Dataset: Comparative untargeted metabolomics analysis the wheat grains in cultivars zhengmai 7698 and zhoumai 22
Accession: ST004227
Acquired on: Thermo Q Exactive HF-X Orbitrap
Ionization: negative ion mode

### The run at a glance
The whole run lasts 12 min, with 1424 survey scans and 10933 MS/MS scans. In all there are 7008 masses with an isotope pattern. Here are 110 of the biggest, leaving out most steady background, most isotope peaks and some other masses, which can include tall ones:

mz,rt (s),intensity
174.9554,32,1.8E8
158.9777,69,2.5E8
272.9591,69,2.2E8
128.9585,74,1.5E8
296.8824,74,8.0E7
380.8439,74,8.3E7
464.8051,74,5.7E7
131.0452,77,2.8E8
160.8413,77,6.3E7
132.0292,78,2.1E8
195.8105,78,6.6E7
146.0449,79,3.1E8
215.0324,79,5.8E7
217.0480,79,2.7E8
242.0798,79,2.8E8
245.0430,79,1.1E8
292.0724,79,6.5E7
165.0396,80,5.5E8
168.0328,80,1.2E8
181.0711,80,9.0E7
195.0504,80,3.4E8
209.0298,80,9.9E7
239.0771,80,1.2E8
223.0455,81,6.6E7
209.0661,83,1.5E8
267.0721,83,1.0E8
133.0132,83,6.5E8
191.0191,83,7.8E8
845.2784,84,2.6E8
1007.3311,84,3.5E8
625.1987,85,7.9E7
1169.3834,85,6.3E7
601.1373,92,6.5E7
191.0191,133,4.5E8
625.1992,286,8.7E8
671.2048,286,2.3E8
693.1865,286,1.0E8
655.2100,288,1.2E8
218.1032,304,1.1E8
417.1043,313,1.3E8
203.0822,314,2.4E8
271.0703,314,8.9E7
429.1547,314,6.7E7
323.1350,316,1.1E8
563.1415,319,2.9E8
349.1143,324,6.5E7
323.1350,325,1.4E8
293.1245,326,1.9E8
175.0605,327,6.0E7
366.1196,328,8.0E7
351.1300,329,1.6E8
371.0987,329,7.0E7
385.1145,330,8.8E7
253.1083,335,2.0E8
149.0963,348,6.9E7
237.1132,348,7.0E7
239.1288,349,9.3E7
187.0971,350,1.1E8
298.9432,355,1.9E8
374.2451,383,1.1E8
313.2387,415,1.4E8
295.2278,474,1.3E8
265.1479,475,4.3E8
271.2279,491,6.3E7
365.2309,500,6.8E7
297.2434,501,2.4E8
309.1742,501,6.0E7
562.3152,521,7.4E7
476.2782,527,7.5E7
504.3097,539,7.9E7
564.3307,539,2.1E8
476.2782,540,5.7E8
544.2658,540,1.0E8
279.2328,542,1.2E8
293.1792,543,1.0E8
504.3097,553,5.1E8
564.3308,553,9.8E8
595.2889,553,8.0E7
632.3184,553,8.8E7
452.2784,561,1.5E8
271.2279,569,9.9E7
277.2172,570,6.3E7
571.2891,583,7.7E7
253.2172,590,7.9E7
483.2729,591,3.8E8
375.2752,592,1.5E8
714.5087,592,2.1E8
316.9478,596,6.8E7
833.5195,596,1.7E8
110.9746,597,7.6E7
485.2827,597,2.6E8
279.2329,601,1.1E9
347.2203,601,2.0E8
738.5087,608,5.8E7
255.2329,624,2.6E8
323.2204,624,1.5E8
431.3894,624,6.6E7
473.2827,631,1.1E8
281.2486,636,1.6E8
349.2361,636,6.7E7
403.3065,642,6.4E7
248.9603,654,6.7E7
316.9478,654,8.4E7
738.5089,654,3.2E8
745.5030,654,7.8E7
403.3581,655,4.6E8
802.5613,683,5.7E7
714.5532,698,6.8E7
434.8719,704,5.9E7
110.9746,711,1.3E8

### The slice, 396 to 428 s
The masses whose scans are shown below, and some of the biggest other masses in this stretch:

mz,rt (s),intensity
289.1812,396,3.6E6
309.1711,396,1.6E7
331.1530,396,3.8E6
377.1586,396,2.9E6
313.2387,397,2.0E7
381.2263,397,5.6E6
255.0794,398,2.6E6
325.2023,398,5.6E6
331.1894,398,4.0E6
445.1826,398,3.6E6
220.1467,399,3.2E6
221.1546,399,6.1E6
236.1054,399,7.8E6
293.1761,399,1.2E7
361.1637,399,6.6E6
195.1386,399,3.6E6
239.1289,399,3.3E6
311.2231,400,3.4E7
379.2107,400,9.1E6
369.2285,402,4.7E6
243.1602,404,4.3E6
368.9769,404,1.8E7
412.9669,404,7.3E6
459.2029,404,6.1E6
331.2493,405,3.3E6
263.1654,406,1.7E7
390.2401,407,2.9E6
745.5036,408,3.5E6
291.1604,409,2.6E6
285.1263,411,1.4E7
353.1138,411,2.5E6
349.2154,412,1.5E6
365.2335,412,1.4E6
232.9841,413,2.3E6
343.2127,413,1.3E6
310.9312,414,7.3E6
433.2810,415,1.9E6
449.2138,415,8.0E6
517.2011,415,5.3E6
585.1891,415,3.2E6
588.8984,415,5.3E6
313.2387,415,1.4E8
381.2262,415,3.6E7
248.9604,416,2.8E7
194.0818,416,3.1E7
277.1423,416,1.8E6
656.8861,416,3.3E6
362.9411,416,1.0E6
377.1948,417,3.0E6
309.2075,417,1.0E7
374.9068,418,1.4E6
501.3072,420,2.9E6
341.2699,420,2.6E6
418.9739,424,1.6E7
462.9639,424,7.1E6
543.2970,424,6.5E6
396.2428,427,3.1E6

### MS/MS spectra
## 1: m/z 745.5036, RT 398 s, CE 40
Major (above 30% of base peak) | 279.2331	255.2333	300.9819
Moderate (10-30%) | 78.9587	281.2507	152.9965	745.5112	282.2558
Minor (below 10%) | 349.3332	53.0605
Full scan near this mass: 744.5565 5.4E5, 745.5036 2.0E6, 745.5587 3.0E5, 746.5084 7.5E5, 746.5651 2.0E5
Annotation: The ion is C40H74O10P-. A better scan would help confirm this.

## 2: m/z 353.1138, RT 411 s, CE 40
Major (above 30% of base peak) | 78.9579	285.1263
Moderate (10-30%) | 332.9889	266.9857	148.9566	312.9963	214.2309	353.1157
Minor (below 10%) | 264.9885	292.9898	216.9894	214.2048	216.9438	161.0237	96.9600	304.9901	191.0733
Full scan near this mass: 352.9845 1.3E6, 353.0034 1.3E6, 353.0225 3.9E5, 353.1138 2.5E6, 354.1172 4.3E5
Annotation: Tentative composition C15H23NaO6P-. This ion alone may not settle the call. The spectrum may be mixed.

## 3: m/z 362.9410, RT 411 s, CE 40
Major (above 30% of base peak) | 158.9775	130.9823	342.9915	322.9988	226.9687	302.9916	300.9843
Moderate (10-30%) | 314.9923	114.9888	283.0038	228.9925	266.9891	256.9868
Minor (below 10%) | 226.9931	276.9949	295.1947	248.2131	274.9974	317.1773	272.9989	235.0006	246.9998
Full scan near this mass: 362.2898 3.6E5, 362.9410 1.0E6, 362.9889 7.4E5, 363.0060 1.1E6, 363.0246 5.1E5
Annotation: Reads as inorganic or metal-containing ion. A better scan would help confirm this. The spectrum may be mixed.

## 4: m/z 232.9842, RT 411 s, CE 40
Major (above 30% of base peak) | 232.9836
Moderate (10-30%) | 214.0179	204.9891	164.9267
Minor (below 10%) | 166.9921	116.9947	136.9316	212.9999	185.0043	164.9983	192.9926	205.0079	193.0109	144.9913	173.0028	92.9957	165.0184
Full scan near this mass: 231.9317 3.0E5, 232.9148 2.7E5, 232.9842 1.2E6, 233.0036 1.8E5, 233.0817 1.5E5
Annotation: Tentative composition C7F7O-.

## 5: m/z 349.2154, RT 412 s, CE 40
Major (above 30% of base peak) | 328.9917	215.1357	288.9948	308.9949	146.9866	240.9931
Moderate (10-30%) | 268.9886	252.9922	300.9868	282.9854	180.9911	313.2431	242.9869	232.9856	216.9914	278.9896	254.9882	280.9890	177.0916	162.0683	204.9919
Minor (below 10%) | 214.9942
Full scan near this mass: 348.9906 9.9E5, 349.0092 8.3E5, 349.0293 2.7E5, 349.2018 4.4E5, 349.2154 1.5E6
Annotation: Tentative composition C18H34ClO4-. This ion alone may not settle the call. Much of the strong signal is not assigned to this ion. The spectrum may be mixed.

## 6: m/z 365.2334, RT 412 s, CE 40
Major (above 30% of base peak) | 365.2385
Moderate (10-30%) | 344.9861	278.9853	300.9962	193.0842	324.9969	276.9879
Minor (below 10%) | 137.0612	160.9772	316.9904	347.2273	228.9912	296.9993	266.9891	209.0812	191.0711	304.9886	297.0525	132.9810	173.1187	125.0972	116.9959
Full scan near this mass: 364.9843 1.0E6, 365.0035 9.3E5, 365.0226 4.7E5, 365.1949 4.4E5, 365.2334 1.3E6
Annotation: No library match. No formula scored well. The spectrum may be mixed.

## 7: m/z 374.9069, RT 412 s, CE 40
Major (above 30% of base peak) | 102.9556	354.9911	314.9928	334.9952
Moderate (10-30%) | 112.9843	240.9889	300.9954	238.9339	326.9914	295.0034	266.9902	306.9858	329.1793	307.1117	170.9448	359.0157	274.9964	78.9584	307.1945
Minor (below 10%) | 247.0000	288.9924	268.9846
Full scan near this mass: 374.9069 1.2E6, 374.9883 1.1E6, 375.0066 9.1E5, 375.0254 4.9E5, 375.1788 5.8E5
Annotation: Reads as salt cluster ion (C5H5O10ClNa5-). The spectrum may be mixed.

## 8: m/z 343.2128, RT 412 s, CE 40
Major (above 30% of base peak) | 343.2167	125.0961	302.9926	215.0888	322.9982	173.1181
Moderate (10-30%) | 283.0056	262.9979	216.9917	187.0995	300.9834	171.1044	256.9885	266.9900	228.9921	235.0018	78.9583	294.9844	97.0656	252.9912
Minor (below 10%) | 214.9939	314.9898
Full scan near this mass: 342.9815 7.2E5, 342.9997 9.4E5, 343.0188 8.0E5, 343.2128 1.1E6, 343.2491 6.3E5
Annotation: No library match. No formula scored well. The spectrum may be mixed.

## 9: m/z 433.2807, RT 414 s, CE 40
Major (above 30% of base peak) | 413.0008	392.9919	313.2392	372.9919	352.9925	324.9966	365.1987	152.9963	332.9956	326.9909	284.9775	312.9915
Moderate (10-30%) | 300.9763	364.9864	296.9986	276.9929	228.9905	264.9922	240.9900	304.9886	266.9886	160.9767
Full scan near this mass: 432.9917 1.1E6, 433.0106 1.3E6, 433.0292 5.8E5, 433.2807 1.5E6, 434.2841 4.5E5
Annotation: The ion is C22H41O8-. This ion alone may not settle the call. Much of the strong signal is not assigned to this ion. The spectrum may be mixed.

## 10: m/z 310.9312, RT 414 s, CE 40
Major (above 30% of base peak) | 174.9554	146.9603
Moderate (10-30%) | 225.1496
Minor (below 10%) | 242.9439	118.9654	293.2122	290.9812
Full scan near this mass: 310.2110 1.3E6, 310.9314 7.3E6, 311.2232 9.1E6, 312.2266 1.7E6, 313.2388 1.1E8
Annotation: Reads as inorganic or metal-containing ion. The spectrum may be mixed.

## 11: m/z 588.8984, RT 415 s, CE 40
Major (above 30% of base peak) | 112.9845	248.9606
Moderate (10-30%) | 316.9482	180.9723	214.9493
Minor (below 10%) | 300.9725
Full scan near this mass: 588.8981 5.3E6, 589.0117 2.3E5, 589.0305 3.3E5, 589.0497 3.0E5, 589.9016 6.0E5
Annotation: Reads as inorganic or metal-containing ion.

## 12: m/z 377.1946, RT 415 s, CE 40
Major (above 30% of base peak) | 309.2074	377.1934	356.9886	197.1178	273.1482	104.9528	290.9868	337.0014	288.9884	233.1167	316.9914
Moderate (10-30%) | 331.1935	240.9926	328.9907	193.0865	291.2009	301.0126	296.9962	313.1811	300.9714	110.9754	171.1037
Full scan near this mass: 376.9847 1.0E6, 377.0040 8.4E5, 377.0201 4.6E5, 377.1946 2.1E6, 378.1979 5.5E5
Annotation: The ion is C19H30NaO6-. This ion alone may not settle the call. The spectrum may be mixed.

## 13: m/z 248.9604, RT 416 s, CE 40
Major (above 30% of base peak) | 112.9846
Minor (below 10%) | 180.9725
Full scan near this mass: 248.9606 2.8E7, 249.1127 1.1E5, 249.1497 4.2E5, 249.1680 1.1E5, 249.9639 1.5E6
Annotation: Reads as salt cluster ion (C4O4F6Na-).

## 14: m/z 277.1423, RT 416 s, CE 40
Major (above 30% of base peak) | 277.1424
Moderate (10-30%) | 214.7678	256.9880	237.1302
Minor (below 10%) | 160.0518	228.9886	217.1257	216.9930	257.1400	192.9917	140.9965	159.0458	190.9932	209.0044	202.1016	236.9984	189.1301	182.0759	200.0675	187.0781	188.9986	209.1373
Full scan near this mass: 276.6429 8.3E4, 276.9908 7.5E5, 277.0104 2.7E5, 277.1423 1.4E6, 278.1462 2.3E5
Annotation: Tentative composition C16H21O4-.

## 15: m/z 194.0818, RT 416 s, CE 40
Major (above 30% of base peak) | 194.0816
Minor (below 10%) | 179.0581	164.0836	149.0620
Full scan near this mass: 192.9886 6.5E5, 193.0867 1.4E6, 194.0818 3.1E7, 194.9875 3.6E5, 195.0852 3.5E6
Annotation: Ion C10H12NO3-, likely [M-H]- of C10H13NO3; structure open.
Structure candidates for C10H13NO3 [M-H]-, most likely first:
- 2-tert-butyl-4-nitrophenol, CC(C)(C)c1cc([N+](=O)[O-])ccc1O (15%)
- something else (85%)
Annotated peaks:
- 194.0816 = C10H12NO3- precursor
- 179.0581 = C9H9NO3-•

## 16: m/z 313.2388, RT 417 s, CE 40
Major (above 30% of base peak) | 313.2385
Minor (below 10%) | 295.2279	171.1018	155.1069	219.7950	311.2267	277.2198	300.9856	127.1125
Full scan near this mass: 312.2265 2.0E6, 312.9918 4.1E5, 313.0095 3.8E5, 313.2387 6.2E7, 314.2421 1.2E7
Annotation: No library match. No formula scored well.

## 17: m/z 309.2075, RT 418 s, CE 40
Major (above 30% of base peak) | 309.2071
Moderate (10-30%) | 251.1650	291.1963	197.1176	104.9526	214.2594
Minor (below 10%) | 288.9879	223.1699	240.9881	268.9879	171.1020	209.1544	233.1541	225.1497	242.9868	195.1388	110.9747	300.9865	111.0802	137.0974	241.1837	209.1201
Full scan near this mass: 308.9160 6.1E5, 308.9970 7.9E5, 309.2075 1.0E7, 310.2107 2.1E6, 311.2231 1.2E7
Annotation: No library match. No formula scored well.

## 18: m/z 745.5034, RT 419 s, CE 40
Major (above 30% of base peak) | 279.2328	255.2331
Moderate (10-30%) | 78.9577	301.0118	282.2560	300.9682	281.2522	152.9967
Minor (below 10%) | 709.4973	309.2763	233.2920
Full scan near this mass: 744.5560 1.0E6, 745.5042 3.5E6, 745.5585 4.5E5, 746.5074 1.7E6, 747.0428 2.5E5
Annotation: The ion is C40H74O10P-. A better scan would help confirm this.

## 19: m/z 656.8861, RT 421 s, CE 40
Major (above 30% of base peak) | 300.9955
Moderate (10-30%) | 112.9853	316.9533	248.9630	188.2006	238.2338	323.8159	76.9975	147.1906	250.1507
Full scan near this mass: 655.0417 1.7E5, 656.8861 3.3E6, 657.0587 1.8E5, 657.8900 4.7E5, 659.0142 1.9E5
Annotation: Reads as inorganic or metal-containing ion.

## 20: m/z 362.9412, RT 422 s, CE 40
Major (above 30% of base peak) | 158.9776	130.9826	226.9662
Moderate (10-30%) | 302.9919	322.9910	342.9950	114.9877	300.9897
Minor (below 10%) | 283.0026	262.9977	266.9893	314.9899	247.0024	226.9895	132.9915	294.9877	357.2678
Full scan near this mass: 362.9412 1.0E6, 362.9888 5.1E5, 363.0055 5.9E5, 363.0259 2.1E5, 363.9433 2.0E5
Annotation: Reads as inorganic or metal-containing ion. The spectrum may be mixed.

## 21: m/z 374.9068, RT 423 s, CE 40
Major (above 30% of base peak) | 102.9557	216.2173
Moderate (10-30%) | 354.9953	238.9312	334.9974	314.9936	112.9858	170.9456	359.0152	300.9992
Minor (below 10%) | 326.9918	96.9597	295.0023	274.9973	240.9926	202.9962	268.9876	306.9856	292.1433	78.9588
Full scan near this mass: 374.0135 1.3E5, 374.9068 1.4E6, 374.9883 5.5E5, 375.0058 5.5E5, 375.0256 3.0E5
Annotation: Reads as salt cluster ion (C5H5O10ClNa5-). The spectrum may be mixed.

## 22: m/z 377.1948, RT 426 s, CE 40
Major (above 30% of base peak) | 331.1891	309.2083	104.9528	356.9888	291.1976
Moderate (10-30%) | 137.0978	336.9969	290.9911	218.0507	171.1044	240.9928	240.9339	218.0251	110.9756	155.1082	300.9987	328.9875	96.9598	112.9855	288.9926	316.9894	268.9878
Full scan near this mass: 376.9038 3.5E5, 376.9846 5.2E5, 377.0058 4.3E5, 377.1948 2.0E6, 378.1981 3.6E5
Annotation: The ion is C19H30NaO6-. This ion alone may not settle the call.

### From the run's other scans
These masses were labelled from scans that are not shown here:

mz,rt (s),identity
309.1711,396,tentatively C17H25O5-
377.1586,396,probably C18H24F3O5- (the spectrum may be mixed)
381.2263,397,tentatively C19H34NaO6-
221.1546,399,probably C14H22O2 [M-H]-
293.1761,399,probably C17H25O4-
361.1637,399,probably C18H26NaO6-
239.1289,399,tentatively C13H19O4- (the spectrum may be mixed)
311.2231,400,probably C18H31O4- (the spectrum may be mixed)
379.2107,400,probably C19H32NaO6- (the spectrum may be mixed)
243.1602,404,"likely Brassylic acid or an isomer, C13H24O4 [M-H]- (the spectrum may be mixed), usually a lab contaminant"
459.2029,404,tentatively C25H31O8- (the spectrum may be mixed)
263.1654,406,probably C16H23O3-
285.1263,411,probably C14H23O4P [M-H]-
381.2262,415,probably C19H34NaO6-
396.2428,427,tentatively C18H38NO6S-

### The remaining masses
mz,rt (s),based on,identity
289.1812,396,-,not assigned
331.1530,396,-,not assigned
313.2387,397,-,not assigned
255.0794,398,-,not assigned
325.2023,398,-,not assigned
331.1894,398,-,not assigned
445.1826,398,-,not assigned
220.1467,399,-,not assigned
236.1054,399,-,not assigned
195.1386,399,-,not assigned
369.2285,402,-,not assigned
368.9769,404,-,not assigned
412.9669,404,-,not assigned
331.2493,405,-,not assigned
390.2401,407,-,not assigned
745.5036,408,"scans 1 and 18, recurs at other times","probably C40H74O10P- (perhaps background, or a peak's tail)"
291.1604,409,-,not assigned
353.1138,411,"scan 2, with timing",probably [M-H+HCOONa]- of the molecule that gives 285.1263 (C14H23O4P)
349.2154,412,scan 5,tentatively C18H34ClO4- (the spectrum may be mixed)
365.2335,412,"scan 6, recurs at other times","not assigned (perhaps background, or a peak's tail)"
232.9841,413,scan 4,tentatively C7F7O-
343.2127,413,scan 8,not assigned
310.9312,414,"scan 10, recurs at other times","probably an inorganic or metal-containing ion (perhaps background, or a peak's tail)"
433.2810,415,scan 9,probably C22H41O8- (the spectrum may be mixed)
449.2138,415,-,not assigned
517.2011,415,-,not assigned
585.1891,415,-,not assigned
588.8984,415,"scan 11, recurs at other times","probably an inorganic or metal-containing ion (perhaps background, or a peak's tail)"
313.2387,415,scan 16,not assigned
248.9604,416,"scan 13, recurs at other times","probably a salt cluster ion (perhaps background, or a peak's tail)"
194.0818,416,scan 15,probably C10H13NO3 [M-H]-
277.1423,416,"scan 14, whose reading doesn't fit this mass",not assigned
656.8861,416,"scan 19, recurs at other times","probably an inorganic or metal-containing ion (perhaps background, or a peak's tail)"
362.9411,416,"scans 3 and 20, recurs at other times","probably an inorganic or metal-containing ion (perhaps background, or a peak's tail)"
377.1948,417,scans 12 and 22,probably C19H30NaO6- (the spectrum may be mixed)
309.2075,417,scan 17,not assigned
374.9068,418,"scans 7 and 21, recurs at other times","probably a salt cluster ion (perhaps background, or a peak's tail)"
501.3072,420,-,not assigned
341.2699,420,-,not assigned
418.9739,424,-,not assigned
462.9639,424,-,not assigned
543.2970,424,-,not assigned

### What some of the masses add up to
- At 411 s, 2 masses probably come from one molecule, C14H23O4P: 285.1263 [M-H]- and 353.1138 [M-H+HCOONa]-.